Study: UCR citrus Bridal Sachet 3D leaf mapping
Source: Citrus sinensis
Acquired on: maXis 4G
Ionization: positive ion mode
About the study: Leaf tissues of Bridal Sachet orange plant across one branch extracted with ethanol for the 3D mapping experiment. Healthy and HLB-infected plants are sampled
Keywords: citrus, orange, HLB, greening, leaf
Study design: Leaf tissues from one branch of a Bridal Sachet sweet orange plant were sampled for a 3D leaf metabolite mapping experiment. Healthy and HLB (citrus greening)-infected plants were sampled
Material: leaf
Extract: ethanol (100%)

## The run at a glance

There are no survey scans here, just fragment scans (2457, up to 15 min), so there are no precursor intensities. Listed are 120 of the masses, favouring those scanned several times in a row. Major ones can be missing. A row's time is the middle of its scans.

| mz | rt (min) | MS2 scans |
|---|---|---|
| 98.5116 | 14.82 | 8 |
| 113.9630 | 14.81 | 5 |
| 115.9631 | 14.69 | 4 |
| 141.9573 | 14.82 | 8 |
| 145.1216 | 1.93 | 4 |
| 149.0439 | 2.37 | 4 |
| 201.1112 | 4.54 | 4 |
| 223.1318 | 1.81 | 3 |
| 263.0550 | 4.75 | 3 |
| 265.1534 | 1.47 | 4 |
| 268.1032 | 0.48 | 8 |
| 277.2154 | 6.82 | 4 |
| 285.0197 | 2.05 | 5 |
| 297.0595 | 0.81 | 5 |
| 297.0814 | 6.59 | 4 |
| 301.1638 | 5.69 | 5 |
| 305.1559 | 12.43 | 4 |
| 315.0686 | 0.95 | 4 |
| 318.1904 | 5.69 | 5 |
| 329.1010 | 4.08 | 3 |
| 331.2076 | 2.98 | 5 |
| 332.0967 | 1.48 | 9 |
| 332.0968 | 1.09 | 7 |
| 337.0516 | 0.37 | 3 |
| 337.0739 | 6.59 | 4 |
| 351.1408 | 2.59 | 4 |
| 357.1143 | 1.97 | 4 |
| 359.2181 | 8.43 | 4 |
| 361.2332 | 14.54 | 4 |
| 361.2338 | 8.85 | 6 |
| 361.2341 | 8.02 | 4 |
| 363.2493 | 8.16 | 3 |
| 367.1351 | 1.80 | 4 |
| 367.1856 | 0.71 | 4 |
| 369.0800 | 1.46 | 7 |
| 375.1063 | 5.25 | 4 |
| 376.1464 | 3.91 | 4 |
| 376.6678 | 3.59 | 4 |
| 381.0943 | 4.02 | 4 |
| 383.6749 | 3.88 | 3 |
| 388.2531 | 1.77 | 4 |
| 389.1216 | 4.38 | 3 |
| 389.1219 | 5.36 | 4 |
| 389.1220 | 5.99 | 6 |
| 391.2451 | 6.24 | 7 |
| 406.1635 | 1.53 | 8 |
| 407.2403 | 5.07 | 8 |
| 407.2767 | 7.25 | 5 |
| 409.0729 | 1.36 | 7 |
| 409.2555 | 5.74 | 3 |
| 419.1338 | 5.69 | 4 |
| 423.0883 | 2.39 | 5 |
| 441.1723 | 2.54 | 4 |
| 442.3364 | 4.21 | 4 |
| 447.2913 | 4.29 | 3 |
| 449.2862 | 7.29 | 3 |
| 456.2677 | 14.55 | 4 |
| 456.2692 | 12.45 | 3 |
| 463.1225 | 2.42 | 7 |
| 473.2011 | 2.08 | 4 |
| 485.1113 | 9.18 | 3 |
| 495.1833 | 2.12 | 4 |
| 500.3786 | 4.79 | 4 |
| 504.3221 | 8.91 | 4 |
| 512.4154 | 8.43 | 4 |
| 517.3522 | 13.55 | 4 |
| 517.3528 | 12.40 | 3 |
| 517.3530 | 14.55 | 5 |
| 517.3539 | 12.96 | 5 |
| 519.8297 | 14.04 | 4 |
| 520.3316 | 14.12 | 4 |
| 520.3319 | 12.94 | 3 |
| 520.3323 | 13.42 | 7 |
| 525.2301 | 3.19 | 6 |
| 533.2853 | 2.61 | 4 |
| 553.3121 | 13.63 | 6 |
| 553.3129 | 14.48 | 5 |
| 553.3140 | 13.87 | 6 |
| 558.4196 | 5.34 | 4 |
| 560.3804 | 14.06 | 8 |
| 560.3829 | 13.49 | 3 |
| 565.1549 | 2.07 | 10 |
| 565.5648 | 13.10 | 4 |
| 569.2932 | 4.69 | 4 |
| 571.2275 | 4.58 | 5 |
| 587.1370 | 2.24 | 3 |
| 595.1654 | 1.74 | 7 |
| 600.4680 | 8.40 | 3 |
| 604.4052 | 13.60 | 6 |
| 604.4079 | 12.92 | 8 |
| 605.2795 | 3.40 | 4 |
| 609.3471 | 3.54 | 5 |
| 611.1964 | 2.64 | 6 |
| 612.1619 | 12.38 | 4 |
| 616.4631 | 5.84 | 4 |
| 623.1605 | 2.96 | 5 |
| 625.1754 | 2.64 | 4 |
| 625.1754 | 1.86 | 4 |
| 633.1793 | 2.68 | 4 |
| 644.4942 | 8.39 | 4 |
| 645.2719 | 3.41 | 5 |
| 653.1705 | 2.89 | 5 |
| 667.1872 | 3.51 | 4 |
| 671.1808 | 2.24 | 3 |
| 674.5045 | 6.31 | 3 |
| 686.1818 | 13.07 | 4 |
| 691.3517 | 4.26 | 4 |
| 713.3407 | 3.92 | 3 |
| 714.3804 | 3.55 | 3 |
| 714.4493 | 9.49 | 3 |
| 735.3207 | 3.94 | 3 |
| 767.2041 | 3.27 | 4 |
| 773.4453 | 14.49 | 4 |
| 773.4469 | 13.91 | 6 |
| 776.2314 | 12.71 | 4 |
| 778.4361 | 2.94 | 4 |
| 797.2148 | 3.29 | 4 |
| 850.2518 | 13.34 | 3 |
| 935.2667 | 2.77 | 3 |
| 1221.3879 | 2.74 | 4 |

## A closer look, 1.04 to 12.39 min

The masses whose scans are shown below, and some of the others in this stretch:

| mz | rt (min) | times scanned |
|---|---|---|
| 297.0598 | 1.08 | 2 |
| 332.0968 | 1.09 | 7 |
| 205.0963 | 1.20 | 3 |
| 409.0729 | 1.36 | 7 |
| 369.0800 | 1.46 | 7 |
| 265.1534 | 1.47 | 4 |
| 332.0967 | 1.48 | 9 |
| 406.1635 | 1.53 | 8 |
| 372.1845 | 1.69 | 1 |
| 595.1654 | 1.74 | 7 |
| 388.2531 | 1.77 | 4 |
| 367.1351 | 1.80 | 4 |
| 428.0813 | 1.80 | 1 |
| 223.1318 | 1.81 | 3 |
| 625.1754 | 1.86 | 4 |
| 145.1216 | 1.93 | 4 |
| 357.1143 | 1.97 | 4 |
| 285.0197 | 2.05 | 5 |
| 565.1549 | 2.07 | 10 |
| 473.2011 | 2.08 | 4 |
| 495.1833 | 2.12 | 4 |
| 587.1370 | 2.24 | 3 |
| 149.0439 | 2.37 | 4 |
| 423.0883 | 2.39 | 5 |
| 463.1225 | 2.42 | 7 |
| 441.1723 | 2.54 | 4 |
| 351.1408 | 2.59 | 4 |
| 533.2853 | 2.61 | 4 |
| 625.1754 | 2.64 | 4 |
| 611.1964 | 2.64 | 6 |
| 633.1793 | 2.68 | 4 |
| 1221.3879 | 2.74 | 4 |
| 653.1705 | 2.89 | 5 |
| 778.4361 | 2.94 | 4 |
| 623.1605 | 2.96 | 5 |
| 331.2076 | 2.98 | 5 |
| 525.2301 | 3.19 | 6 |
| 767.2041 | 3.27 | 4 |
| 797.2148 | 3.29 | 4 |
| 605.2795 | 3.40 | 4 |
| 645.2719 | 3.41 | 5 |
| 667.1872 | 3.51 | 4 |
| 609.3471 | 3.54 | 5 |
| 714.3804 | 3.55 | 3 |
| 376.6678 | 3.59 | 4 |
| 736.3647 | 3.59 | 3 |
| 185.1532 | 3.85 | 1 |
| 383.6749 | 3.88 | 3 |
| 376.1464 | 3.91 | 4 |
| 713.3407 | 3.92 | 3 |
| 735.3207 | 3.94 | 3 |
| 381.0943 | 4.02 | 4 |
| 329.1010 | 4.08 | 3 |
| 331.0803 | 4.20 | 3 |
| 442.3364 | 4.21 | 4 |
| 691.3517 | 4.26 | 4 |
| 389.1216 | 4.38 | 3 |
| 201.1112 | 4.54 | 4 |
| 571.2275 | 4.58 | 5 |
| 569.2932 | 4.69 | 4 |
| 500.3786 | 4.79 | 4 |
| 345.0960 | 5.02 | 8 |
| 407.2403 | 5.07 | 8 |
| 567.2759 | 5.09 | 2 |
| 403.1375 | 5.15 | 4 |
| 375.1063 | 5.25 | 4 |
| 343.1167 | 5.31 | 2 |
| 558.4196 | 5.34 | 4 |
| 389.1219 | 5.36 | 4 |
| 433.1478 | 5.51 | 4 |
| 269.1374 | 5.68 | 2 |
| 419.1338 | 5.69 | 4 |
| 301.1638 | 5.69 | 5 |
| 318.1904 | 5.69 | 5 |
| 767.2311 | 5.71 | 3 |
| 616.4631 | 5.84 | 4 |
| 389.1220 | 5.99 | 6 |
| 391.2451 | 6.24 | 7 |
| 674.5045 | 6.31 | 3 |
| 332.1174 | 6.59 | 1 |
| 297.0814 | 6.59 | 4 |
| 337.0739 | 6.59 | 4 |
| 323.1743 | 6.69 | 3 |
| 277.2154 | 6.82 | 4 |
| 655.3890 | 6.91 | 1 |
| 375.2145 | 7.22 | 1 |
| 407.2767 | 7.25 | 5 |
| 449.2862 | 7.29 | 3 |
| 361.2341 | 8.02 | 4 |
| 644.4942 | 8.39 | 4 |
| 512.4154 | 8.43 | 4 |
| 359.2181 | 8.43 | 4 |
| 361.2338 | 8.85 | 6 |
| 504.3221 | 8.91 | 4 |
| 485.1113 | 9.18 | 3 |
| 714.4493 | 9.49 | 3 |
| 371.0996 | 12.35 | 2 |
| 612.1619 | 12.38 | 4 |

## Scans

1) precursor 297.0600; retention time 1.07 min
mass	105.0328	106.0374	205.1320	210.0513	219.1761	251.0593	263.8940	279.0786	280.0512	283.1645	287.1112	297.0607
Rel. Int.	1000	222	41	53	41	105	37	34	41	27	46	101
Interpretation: Ion C13H13O8+, likely [M+H]+ of C13H12O8; structure open. A better scan would help confirm this. (p = 0.72).
Assigned peaks:
- 105.0328: C7H5O+
- 297.0607: C13H13O8+ precursor
Structure candidates for C13H12O8 [M+H]+, most likely first:
- 2-(2-benzoyloxy-2-oxoethyl)-2-hydroxybutanedioic acid, O=C(O)CC(O)(CC(=O)OC(=O)c1ccccc1)C(=O)O 0.08
- 2-benzoyloxypropane-1,2,3-tricarboxylic acid, O=C(O)CC(CC(=O)O)(OC(=O)c1ccccc1)C(=O)O 0.05
- other 0.87

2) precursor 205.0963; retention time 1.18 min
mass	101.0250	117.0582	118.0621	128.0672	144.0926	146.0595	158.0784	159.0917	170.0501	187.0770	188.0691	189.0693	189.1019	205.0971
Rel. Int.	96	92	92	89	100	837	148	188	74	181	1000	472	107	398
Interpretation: [M+H]+ of C11H12N2O2, probably Tryptophan, NC(Cc1c[nH]c2ccccc12)C(=O)O. (p = 0.79).
Assigned peaks:
- 146.0595: C9H8NO+ (C2H5NO lost)
- 159.0917: C10H11N2+ tryptophan immonium
- 188.0691: C11H10NO2+ (NH3 lost)
- 205.0971: C11H13N2O2+ precursor
Structure candidates for C11H12N2O2 [M+H]+, most likely first:
- Tryptophan, NC(Cc1c[nH]c2ccccc12)C(=O)O 0.79
- other 0.21

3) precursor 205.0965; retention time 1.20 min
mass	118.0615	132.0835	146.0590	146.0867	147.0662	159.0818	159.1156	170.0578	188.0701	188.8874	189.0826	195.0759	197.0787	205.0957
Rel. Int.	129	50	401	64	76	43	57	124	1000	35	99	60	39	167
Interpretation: [M+H]+ of C11H12N2O2; a weak lead is 2-(1H-indol-3-ylmethylamino)acetic acid, O=C(O)CNCc1c[nH]c2ccccc12 or something close to it. A better scan would help confirm this. (p = 0.54).
Assigned peaks:
- 146.0590: C9H8NO+ (C2H5NO lost)
- 170.0578: C11H8NO+ (H2O + NH3 lost)
- 188.0701: C11H10NO2+ (NH3 lost)
- 205.0957: C11H13N2O2+ precursor
Structure candidates for C11H12N2O2 [M+H]+, most likely first:
- 2-(1H-indol-3-ylmethylamino)acetic acid, O=C(O)CNCc1c[nH]c2ccccc12 0.39
- Tryptophan, NC(Cc1c[nH]c2ccccc12)C(=O)O 0.08
- other 0.53

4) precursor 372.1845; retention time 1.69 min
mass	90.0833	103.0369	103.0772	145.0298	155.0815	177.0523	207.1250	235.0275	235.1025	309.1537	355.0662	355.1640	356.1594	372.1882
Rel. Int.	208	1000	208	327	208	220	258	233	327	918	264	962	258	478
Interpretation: Best ion formula, uncertain: C14H30NO10+. The call may need more than this one scan. Some main peaks are unassigned, so the spectrum may be mixed.

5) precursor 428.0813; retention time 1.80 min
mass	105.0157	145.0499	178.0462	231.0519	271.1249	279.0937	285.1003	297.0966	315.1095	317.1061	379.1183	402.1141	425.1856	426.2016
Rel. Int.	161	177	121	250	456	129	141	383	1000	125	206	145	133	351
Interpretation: No annotation.

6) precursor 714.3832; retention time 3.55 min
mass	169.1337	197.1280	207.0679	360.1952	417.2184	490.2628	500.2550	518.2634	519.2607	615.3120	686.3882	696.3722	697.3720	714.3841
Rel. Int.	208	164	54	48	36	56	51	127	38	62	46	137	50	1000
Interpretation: Ion C35H52N7O9+, likely [M+H]+ of C35H51N7O9; structure open. (p = 0.96). Class: Carboxylic acids and derivatives.
Assigned peaks:
- 169.1337: C9H17N2O+
- 197.1280: C10H17N2O2+
- 615.3120: C30H43N6O8+ (C5H9NO lost)
- 686.3882: C34H52N7O8+ (CO lost)
- 696.3722: C35H50N7O8+ (H2O lost)
- 714.3841: C35H52N7O9+ precursor
Structure candidates for C35H51N7O9 [M+H]+, most likely first:
- CC(C)C1NC(=O)C2CCCN2C(=O)C(C(C)C)NC(=O)C2CCCN2C(=O)C(C(C)O)NC(=O)CNC(=O)C(Cc2ccc(O)cc2)NC1=O (in silico) 0.21
- other 0.79

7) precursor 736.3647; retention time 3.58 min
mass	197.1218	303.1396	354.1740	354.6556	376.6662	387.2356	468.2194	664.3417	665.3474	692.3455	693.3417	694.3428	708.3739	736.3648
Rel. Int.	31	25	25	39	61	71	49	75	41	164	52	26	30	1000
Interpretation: Elutes with scan 6, and the two masses fit one molecule, C35H51N7O9, as [M+H]+ there and [M+Na]+ here. That would make the ion C35H51N7NaO9+.
Assigned peaks:
- 665.3474: C34H50N4NaO8+ (CHN3O lost)
- 736.3648: C35H51N7NaO9+ precursor

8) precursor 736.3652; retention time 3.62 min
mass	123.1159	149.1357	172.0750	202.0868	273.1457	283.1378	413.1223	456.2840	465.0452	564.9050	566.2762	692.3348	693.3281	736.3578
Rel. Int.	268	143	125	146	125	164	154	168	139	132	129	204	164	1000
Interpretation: Elutes with scan 6, and the two masses fit one molecule, C35H51N7O9, as [M+H]+ there and [M+Na]+ here. So this ion is probably C35H51N7NaO9+.
Assigned peaks:
- 123.1159: C9H15+
- 172.0750: C11H10NO+
- 736.3578: C35H51N7NaO9+ precursor

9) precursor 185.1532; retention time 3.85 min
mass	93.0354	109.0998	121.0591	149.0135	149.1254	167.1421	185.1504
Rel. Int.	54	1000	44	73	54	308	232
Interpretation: Ion formula C11H21O2+; adduct and structure open. (p = 0.99).
Assigned peaks:
- 109.0998: C8H13+ (C3H8O2 lost)
- 167.1421: C11H19O+ (H2O lost)

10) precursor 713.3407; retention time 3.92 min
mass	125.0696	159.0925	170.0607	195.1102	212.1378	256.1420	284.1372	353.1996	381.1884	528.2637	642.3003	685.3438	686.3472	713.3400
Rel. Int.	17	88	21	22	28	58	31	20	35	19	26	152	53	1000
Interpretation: Ion C37H45N8O7+, likely [M+H]+ of C37H44N8O7; structure open. (p = 0.94).
Assigned peaks:
- 125.0696: C6H9N2O+
- 159.0925: C10H11N2+
- 170.0607: C11H8NO+
- 212.1378: C10H18N3O2+
- 284.1372: C16H18N3O2+
- 642.3003: C34H40N7O6+ (C3H5NO lost)
- 685.3438: C36H45N8O6+ (CO lost)
- 713.3400: C37H45N8O7+ precursor
Structure candidates for C37H44N8O7 [M+H]+, most likely first:
- CC1NC(=O)CNC(=O)CNC(=O)C(Cc2ccccc2)NC(=O)C(Cc2c[nH]c3ccccc23)NC(=O)C2CCCN2C(=O)C2CCCN2C1=O (in silico) 0.21
- other 0.79

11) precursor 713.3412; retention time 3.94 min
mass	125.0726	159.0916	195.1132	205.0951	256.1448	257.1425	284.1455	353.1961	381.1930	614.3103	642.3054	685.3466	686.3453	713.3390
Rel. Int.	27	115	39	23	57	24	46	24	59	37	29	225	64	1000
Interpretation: Ion C37H45N8O7+, likely [M+H]+ of C37H44N8O7; structure open. (p = 0.94). Class: Carboxylic acids and derivatives.
Assigned peaks:
- 159.0916: C10H11N2+
- 195.1132: C10H15N2O2+
- 614.3103: C33H40N7O5+ (C4H5NO2 lost)
- 642.3054: C34H40N7O6+ (C3H5NO lost)
- 685.3466: C36H45N8O6+ (CO lost)
- 713.3390: C37H45N8O7+ precursor
Structure candidates for C37H44N8O7 [M+H]+, most likely first:
- CC1NC(=O)CNC(=O)CNC(=O)C(Cc2ccccc2)NC(=O)C(Cc2c[nH]c3ccccc23)NC(=O)C2CCCN2C(=O)C2CCCN2C1=O (in silico) 0.21
- other 0.79

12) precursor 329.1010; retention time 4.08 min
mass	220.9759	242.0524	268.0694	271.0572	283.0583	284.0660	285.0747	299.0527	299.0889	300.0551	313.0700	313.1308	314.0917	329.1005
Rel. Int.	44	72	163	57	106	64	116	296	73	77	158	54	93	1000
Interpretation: Ion C18H17O6+, likely [M+H]+ of C18H16O6; structure open. (p = 0.95).
Assigned peaks:
- 271.0572: C15H11O5+ (C3H6O lost)
- 283.0583: C16H11O5+ (C2H6O lost)
- 285.0747: C16H13O5+ (C2H4O lost)
- 299.0527: C16H11O6+ (C2H6 lost)
- 299.0889: C17H15O5+ (CH2O lost)
- 313.0700: C17H13O6+ (CH4 lost)
- 329.1005: C18H17O6+ precursor
Structure candidates for C18H16O6 [M+H]+, most likely first:
- 4'-Hydroxy-5,6,7-trimethoxyflavone, COc1cc2oc(-c3ccc(O)cc3)cc(=O)c2c(OC)c1OC 0.09
- 2-(2-hydroxyphenyl)-5,6,8-trimethoxychromen-4-one, COc1cc(OC)c2oc(-c3ccccc3O)cc(=O)c2c1OC 0.06
- COc1cc(OC)c2c(=O)cc(-c3ccc(O)c(OC)c3)oc2c1 0.05
- 7-hydroxy-2-(2,3,4-trimethoxyphenyl)chromen-4-one, COc1ccc(-c2cc(=O)c3ccc(O)cc3o2)c(OC)c1OC 0.05
- 2-(3-hydroxyphenyl)-5,6,7-trimethoxychromen-4-one, COc1cc2oc(-c3cccc(O)c3)cc(=O)c2c(OC)c1OC 0.05
- other 0.70

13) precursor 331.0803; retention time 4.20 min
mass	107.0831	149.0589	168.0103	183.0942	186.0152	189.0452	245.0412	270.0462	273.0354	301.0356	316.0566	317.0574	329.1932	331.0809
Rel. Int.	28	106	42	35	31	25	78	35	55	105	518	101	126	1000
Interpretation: Ion formula C17H15O7+; adduct and structure open. (p = 1.00).
Assigned peaks:
- 149.0589: C9H9O2+
- 245.0412: C13H9O5+ (C4H6O2 lost)
- 301.0356: C15H9O7+ (C2H6 lost)
- 331.0809: C17H15O7+ precursor

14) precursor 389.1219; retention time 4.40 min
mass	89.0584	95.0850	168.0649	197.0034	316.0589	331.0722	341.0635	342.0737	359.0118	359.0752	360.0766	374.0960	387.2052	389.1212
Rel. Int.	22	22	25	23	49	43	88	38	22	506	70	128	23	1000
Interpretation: Ion C20H21O8+, likely [M+H]+ of C20H20O8; structure open. (p = 0.92).
Assigned peaks:
- 89.0584: C4H9O2+
- 95.0850: C7H11+
- 341.0635: C18H13O7+
- 359.0752: C18H15O8+ (C2H6 lost)
- 389.1212: C20H21O8+ precursor

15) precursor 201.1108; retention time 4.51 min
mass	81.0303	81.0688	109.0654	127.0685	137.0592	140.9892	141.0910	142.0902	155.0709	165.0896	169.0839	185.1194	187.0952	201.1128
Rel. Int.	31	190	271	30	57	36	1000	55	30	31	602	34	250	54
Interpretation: Ion C10H17O4+, likely [M+H]+ of C10H16O4; structure open. (p = 0.97).
Assigned peaks:
- 81.0688: C6H9+
- 109.0654: C7H9O+ (C3H8O3 lost)
- 137.0592: C8H9O2+
- 141.0910: C8H13O2+ (C2H4O2 lost)
- 169.0839: C9H13O3+ (CH4O lost)
- 187.0952: C9H15O4+ (CH2 lost)
- 201.1128: C10H17O4+ precursor
Structure candidates for C10H16O4 [M+H]+, most likely first:
- dimethyl cyclohexanedicarboxylate, COC(=O)C1CCC(C(=O)OC)CC1 0.21
- dimethyl cyclohexane-1,1-dicarboxylate, COC(=O)C1(C(=O)OC)CCCCC1 0.08
- dimethyl (1R,2R)-cyclohexane-1,2-dicarboxylate, COC(=O)C1CCCCC1C(=O)OC 0.04
- dimethyl 3-methylcyclopentane-1,1-dicarboxylate, COC(=O)C1(C(=O)OC)CCC(C)C1 0.04
- other 0.63

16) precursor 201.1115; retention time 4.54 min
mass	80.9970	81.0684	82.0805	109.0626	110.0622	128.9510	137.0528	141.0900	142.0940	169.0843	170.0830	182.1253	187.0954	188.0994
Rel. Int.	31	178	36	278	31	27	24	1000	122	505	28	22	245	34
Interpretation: Ion C10H17O4+, likely [M+H]+ of C10H16O4; structure open. (p = 0.98).
Assigned peaks:
- 81.0684: C6H9+
- 141.0900: C8H13O2+ (C2H4O2 lost)
- 169.0843: C9H13O3+ (CH4O lost)
- 187.0954: C9H15O4+ (CH2 lost)
Structure candidates for C10H16O4 [M+H]+, most likely first:
- dimethyl cyclohexanedicarboxylate, COC(=O)C1CCC(C(=O)OC)CC1 0.21
- dimethyl cyclohexane-1,1-dicarboxylate, COC(=O)C1(C(=O)OC)CCCCC1 0.08
- dimethyl (1R,2R)-cyclohexane-1,2-dicarboxylate, COC(=O)C1CCCCC1C(=O)OC 0.04
- dimethyl 3-methylcyclopentane-1,1-dicarboxylate, COC(=O)C1(C(=O)OC)CCC(C)C1 0.04
- other 0.63

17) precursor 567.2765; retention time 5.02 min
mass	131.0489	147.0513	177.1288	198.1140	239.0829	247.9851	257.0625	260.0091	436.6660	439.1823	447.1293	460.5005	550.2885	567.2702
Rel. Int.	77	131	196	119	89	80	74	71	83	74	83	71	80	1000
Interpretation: No annotation.

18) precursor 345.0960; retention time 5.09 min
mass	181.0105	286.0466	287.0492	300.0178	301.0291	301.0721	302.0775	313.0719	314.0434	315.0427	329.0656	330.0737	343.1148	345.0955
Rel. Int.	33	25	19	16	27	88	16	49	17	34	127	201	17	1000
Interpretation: Ion C18H17O7+, likely [M+H]+ of C18H16O7; structure open. (p = 0.90). Class: Flavonoids.
Assigned peaks:
- 301.0721: C16H13O6+ (C2H4O lost)
- 313.0719: C17H13O6+ (CH4O lost)
- 329.0656: C17H13O7+ (CH4 lost)
- 345.0955: C18H17O7+ precursor
Structure candidates for C18H16O7 [M+H]+, most likely first:
- 5,7-dihydroxy-2-(2,4,6-trimethoxyphenyl)chromen-4-one, COc1cc(OC)c(-c2cc(=O)c3c(O)cc(O)cc3o2)c(OC)c1 0.07
- Cirsilineol, COc1cc(-c2cc(=O)c3c(O)c(OC)c(OC)cc3o2)ccc1O 0.06
- COc1cc(O)c2c(=O)cc(-c3cc(OC)c(O)c(OC)c3)oc2c1 0.04
- other 0.83

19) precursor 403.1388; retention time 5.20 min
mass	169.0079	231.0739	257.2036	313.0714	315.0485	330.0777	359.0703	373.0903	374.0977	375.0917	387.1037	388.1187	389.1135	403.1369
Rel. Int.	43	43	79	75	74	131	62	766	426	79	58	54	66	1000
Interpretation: Ion C21H23O8+, likely [M+H]+ of C21H22O8; structure open. (p = 0.98). Class: Flavonoids.
Assigned peaks:
- 313.0714: C17H13O6+ (C4H10O2 lost)
- 315.0485: C16H11O7+ (C5H12O lost)
- 373.0903: C19H17O8+ (C2H6 lost)
- 387.1037: C20H19O8+ (CH4 lost)
- 403.1369: C21H23O8+ precursor
Structure candidates for C21H22O8 [M+H]+, most likely first:
- Nobiletin, COc1ccc(-c2cc(=O)c3c(OC)c(OC)c(OC)c(OC)c3o2)cc1OC 0.10
- Hexamethylquercetagetin, COc1ccc(-c2oc3cc(OC)c(OC)c(OC)c3c(=O)c2OC)cc1OC 0.09
- COc1ccc(OC)c(-c2cc(=O)c3c(OC)c(OC)c(OC)c(OC)c3o2)c1 0.05
- other 0.76

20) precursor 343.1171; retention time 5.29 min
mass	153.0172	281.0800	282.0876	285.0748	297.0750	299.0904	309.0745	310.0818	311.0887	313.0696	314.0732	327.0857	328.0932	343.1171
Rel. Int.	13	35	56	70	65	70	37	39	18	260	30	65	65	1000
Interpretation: Scutellarein tetramethyl ether, C19H18O6, [M+H]+, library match (level 2). SMILES COc1c(OC)c(OC)cc2oc(-c3ccc(OC)cc3)cc(=O)c12.
Assigned peaks:
- 153.0172: C7H5O4+
- 281.0800: C17H13O4+ (C2H6O2 lost)
- 285.0748: C16H13O5+ (C3H6O lost)
- 297.0750: C17H13O5+ (C2H6O lost)
- 299.0904: C17H15O5+ (C2H4O lost)
- 309.0745: C18H13O5+
- 311.0887: C18H15O5+ (CH4O lost)
- 313.0696: C17H13O6+ (C2H6 lost)
- 327.0857: C18H15O6+ (CH4 lost)
- 343.1171: C19H19O6+ precursor

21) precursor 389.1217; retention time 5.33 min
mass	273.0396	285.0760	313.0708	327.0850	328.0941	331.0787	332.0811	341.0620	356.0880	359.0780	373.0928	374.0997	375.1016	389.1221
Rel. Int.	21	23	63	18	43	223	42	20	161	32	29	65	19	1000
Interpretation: C20H20O8, [M+H]+: Artemetin or an isomer (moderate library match). COc1ccc(-c2oc3cc(OC)c(OC)c(O)c3c(=O)c2OC)cc1OC.
Assigned peaks:
- 273.0396: C14H9O6+
- 285.0760: C16H13O5+
- 313.0708: C17H13O6+ (C3H8O2 lost)
- 327.0850: C18H15O6+ (C2H6O2 lost)
- 331.0787: C17H15O7+ (C3H6O lost)
- 341.0620: C18H13O7+
- 359.0780: C18H15O8+ (C2H6 lost)
- 373.0928: C19H17O8+ (CH4 lost)
- 389.1221: C20H21O8+ precursor

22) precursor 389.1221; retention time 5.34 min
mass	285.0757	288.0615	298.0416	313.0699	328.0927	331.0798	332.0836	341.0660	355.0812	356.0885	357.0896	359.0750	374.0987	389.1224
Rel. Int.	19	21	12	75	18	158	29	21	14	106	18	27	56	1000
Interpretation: Level 3: C20H20O8 | [M+H]+ | Artemetin or isomer | COc1ccc(-c2oc3cc(OC)c(OC)c(O)c3c(=O)c2OC)cc1OC. (Phenylpropanoids and polyketides > Flavonoids).
Assigned peaks:
- 285.0757: C16H13O5+
- 313.0699: C17H13O6+ (C3H8O2 lost)
- 331.0798: C17H15O7+ (C3H6O lost)
- 341.0660: C18H13O7+
- 355.0812: C19H15O7+
- 359.0750: C18H15O8+ (C2H6 lost)
- 389.1224: C20H21O8+ precursor

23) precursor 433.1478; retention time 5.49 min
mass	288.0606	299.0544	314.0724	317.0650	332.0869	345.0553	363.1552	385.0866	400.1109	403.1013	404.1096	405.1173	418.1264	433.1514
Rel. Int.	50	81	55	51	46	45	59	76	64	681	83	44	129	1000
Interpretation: Ion C22H25O9+, likely [M+H]+ of C22H24O9; structure open. (p = 0.91). Class: Flavonoids.
Assigned peaks:
- 299.0544: C16H11O6+
- 317.0650: C16H13O7+
- 385.0866: C20H17O8+
- 403.1013: C20H19O9+ (C2H6 lost)
- 405.1173: C20H21O9+ (C2H4 lost)
- 433.1514: C22H25O9+ precursor

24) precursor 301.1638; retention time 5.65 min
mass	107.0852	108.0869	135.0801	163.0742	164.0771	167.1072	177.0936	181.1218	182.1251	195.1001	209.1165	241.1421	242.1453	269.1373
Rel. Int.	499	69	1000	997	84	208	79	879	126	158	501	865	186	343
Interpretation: Ion C15H25O6+, likely [M+H]+ of C15H24O6; structure open. (p = 0.97).
Assigned peaks:
- 107.0852: C8H11+
- 135.0801: C9H11O+
- 163.0742: C10H11O2+
- 167.1072: C10H15O2+
- 181.1218: C11H17O2+
- 195.1001: C11H15O3+
- 209.1165: C12H17O3+ (C3H8O3 lost)
- 241.1421: C13H21O4+ (C2H4O2 lost)
- 269.1373: C14H21O5+ (CH4O lost)

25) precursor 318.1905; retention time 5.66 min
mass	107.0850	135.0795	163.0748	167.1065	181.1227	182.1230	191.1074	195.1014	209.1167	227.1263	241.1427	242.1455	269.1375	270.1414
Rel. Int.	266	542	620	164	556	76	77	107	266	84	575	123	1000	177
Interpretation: Comes out with scan 24, and the two masses fit one molecule, C15H24O6, as [M+H]+ there and [M+NH4]+ here. That would make the ion C15H28NO6+.
Assigned peaks:
- 107.0850: C8H11+
- 135.0795: C9H11O+
- 163.0748: C10H11O2+
- 167.1065: C10H15O2+
- 181.1227: C11H17O2+
- 191.1074: C12H15O2+
- 209.1167: C12H17O3+
- 227.1263: C12H19O4+ (C3H9NO2 lost)
- 241.1427: C13H21O4+ (C2H7NO2 lost)
- 269.1375: C14H21O5+

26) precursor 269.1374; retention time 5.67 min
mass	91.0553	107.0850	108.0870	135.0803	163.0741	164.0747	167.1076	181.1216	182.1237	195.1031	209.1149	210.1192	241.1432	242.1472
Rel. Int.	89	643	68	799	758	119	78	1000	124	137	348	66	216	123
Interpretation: Ion formula C14H21O5+; adduct and structure open. (p = 1.00).
Assigned peaks:
- 91.0553: C7H7+
- 107.0850: C8H11+
- 135.0803: C9H11O+
- 163.0741: C10H11O2+
- 167.1076: C10H15O2+
- 181.1216: C11H17O2+ (C3H4O3 lost)
- 209.1149: C12H17O3+ (C2H4O2 lost)
- 241.1432: C13H21O4+ (CO lost)

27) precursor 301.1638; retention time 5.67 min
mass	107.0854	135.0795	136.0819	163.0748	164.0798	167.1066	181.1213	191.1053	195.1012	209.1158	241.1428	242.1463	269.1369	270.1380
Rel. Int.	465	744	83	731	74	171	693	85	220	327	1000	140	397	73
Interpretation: Ion C15H25O6+, likely [M+H]+ of C15H24O6; structure open. (p = 0.97).
Assigned peaks:
- 107.0854: C8H11+
- 135.0795: C9H11O+
- 163.0748: C10H11O2+
- 167.1066: C10H15O2+
- 181.1213: C11H17O2+
- 191.1053: C12H15O2+
- 195.1012: C11H15O3+
- 209.1158: C12H17O3+ (C3H8O3 lost)
- 241.1428: C13H21O4+ (C2H4O2 lost)
- 269.1369: C14H21O5+ (CH4O lost)

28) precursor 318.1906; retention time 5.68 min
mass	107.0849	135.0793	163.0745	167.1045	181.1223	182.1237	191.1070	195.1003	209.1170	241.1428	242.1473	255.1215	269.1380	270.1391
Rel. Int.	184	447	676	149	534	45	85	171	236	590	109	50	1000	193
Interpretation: Elutes with scan 24, and the two masses fit one molecule, C15H24O6, as [M+H]+ there and [M+NH4]+ here. So this ion is probably C15H28NO6+.
Assigned peaks:
- 107.0849: C8H11+
- 135.0793: C9H11O+
- 163.0745: C10H11O2+
- 167.1045: C10H15O2+
- 181.1223: C11H17O2+
- 191.1070: C12H15O2+
- 209.1170: C12H17O3+
- 241.1428: C13H21O4+ (C2H7NO2 lost)
- 255.1215: C13H19O5+
- 269.1380: C14H21O5+

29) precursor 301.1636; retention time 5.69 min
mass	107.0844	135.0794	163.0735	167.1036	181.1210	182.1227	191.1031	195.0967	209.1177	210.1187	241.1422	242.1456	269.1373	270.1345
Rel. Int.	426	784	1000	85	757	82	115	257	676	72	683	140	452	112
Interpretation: Ion C15H25O6+, likely [M+H]+ of C15H24O6; structure open. (p = 0.96).
Assigned peaks:
- 107.0844: C8H11+
- 135.0794: C9H11O+
- 163.0735: C10H11O2+
- 181.1210: C11H17O2+
- 209.1177: C12H17O3+ (C3H8O3 lost)
- 241.1422: C13H21O4+ (C2H4O2 lost)
- 269.1373: C14H21O5+ (CH4O lost)

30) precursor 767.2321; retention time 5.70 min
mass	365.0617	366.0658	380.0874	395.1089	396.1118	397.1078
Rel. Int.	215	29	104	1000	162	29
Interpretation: Ion formula C40H40NaO14+; adduct and structure open. (p = 1.00) Class: Flavonoids.

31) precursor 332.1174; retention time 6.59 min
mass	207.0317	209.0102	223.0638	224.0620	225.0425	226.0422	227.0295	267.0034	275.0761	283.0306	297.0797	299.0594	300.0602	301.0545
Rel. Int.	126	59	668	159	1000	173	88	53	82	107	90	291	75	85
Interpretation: Reads as siloxane background ion. (p = 0.95)

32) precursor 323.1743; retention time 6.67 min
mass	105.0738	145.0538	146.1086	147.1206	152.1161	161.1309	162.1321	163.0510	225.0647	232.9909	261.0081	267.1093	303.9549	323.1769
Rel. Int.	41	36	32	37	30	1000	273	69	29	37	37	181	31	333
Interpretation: Ion C20H23N2O2+, likely [M+H]+ of C20H22N2O2; structure open. (p = 0.94).
Assigned peaks:
- 161.1309: C12H17+
- 163.0510: C8H7N2O2+
- 267.1093: C16H15N2O2+ (C4H8 lost)
- 323.1769: C20H23N2O2+ precursor
Structure candidates for C20H22N2O2 [M+H]+, most likely first:
- 4-[2-(4-tert-butylphenyl)ethoxy]-1H-quinazolin-2-one, CC(C)(C)c1ccc(CCOc2nc(=O)[nH]c3ccccc23)cc1 0.10
- CC(C)(C)c1ccc(CCOc2ncnc3cc(O)ccc23)cc1 (in silico) 0.05
- CC(C)(C)c1ccc(CCn2c(=O)[nH]c3ccccc3c2=O)cc1 (in silico) 0.03
- other 0.82

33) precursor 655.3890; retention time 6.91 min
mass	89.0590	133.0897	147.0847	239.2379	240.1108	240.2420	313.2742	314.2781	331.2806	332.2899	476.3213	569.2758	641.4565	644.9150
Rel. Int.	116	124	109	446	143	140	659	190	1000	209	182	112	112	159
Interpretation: Best ion formula, uncertain: C31H59O14+.
Assigned peaks:
- 89.0590: C4H9O2+
- 239.2379: C16H31O+
- 313.2742: C19H37O3+
- 331.2806: C19H39O4+
- 569.2758: C25H45O14+ (C6H14 lost)

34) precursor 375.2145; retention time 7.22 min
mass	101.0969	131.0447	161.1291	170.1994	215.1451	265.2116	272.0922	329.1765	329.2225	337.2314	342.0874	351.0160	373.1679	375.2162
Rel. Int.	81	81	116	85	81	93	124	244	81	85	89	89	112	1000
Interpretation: By mass alone: 101.0969 C6H13O+.

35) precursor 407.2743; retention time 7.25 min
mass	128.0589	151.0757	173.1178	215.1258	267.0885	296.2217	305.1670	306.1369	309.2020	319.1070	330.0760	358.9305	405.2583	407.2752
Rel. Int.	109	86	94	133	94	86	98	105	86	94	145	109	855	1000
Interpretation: Candidate ion formulas, none certain: C19H39N2O7+ 0.11.

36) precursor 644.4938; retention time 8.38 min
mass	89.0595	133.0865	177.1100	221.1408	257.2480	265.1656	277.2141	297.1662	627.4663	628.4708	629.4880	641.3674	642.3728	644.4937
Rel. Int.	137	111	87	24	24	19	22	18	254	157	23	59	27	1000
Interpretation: Ion C32H70NO11+, likely [M+NH4]+ of C32H66O11; structure open. (p = 0.93). Class: Organooxygen compounds.
Assigned peaks:
- 89.0595: C4H9O2+
- 133.0865: C6H13O3+
- 177.1100: C8H17O4+
- 257.2480: C16H33O2+
- 277.2141: C18H29O2+
- 297.1662: C16H25O5+
- 627.4663: C32H67O11+ (NH3 lost)
- 644.4937: C32H70NO11+ precursor
Structure candidates for C32H66O11 [M+NH4]+, most likely first:
- CCCCCCCCCCCCOCCOCCOCCOCCOCCOCCOCCOCCOCCOCCO 0.51
- other 0.49

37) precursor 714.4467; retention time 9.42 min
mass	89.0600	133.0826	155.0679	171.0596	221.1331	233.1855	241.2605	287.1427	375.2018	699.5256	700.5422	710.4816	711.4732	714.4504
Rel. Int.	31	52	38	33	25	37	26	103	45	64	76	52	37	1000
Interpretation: By mass alone: 89.0600 C4H9O2+.

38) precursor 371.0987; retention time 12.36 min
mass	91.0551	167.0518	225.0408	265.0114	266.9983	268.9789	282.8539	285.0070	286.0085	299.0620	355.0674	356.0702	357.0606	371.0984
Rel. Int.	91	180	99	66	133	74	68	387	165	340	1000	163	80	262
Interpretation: Reads as siloxane background ion. (p = 0.95)

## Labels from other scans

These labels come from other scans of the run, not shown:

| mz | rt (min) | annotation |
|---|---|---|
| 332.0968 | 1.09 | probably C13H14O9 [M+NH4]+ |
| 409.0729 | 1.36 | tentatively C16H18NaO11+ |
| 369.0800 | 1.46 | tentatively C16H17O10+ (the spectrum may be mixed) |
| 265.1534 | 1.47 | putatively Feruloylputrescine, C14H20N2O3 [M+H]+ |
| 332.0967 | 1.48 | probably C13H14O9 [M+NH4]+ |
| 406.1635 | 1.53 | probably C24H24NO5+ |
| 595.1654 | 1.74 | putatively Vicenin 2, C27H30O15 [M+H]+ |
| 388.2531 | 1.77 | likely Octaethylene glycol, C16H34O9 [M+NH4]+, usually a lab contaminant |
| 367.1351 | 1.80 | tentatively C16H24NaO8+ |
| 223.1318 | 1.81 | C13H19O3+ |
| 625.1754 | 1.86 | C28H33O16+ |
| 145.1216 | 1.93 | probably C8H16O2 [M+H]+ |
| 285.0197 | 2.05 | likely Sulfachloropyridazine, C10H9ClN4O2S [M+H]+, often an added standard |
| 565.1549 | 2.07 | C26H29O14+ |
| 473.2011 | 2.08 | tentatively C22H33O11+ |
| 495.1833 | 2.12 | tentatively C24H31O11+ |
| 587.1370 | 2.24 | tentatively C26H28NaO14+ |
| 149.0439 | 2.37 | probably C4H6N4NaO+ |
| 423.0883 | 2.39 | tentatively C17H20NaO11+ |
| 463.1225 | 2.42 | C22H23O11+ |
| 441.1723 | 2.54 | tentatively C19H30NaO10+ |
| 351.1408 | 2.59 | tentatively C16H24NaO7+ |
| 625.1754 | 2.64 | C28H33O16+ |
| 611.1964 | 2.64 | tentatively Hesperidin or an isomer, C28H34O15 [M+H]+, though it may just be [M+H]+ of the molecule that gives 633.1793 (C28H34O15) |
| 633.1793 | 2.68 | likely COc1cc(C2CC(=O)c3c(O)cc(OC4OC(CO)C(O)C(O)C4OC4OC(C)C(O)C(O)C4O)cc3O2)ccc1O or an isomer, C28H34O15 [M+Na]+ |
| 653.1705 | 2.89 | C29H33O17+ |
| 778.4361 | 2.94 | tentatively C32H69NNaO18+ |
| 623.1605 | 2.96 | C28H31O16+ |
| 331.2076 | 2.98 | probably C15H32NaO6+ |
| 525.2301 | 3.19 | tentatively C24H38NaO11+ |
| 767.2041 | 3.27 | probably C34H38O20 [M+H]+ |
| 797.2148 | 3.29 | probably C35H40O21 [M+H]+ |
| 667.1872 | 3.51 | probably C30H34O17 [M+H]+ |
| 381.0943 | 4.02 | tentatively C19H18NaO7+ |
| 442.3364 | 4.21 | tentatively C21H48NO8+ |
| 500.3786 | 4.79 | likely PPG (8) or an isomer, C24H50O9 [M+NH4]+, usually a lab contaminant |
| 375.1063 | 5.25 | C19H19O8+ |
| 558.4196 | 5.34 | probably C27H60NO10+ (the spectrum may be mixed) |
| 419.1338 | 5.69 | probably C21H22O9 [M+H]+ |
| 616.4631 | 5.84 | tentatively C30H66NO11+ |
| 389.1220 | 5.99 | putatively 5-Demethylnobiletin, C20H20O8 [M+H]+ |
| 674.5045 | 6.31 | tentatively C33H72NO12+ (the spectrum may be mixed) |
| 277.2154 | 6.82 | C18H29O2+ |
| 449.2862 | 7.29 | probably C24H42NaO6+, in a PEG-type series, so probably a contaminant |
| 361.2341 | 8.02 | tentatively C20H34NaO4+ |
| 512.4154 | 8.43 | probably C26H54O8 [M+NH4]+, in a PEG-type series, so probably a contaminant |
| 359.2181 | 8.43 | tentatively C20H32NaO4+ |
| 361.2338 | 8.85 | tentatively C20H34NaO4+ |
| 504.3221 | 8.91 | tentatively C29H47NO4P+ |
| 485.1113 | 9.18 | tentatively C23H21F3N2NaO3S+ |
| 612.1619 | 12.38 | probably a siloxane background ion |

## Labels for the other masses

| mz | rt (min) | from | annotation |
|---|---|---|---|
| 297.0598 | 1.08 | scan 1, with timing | probably [M+H-H2O]+ of the molecule that gives 332.0968 (C13H14O9) |
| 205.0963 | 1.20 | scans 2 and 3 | likely Tryptophan, C11H12N2O2 [M+H]+ |
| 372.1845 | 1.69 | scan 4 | tentatively C14H30NO10+ (the spectrum may be mixed) |
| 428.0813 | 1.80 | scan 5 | unknown |
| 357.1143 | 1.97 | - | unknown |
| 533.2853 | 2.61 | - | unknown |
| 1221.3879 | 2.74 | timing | probably [2M+H]+ of the molecule that gives 633.1793 (C28H34O15) |
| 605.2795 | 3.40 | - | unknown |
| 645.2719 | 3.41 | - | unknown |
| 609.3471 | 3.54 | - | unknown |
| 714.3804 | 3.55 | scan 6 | probably C35H51N7O9 [M+H]+ |
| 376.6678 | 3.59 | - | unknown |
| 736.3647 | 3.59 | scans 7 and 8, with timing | probably [M+Na]+ of the molecule that gives 714.3804 (C35H51N7O9) |
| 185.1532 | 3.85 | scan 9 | C11H21O2+ |
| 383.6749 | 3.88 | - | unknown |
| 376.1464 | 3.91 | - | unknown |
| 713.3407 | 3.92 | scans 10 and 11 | probably C37H44N8O7 [M+H]+ |
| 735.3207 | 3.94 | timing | probably [M+Na]+ of the molecule that gives 713.3407 (C37H44N8O7) |
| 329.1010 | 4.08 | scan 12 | probably C18H16O6 [M+H]+ |
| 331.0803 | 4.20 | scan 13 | C17H15O7+ |
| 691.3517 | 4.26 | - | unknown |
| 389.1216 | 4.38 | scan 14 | probably C20H20O8 [M+H]+ |
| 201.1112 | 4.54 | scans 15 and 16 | probably C10H16O4 [M+H]+ |
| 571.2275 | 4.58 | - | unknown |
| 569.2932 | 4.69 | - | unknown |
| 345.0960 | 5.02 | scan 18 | probably C18H16O7 [M+H]+ |
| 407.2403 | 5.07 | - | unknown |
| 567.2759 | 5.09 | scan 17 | unknown |
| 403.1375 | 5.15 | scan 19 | probably C21H22O8 [M+H]+ |
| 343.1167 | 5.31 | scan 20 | putatively Scutellarein tetramethyl ether, C19H18O6 [M+H]+ |
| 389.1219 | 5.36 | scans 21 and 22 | tentatively Artemetin or an isomer, C20H20O8 [M+H]+ |
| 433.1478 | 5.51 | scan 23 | probably C22H24O9 [M+H]+ |
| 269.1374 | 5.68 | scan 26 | C14H21O5+ |
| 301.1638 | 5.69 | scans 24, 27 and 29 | probably C15H24O6 [M+H]+ |
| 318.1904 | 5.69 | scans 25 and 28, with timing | probably [M+NH4]+ of the molecule that gives 301.1638 (C15H24O6) |
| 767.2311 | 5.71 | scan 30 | C40H40NaO14+ |
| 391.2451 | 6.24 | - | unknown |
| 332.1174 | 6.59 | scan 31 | probably a siloxane background ion |
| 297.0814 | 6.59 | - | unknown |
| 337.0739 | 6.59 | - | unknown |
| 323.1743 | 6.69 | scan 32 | probably C20H22N2O2 [M+H]+ |
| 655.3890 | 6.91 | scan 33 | tentatively C31H59O14+ |
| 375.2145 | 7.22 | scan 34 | unknown |
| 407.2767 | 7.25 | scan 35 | unknown |
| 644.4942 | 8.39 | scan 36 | probably C32H66O11 [M+NH4]+, in a PEG-type series, so probably a contaminant |
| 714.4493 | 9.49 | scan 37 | unknown |
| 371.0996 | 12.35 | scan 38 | probably a siloxane background ion |

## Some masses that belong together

- At 1.09 min, 2 masses probably come from one molecule, C13H14O9: 332.0968 [M+NH4]+ and 297.0598 [M+H-H2O]+.
- At 2.68 min, 2 masses probably come from one molecule, likely COc1cc(C2CC(=O)c3c(O)cc(OC4OC(CO)C(O)C(O)C4OC4OC(C)C(O)C(O)C4O)cc3O2)ccc1O or an isomer (C28H34O15): 633.1793 [M+Na]+ and 1221.3879 [2M+H]+.
- At 3.55 min, 2 masses probably come from one molecule, C35H51N7O9: 714.3804 [M+H]+ and 736.3647 [M+Na]+.
- At 3.92 min, 2 masses probably come from one molecule, C37H44N8O7: 713.3407 [M+H]+ and 735.3207 [M+Na]+.
- At 5.69 min, 2 masses probably come from one molecule, C15H24O6: 301.1638 [M+H]+ and 318.1904 [M+NH4]+.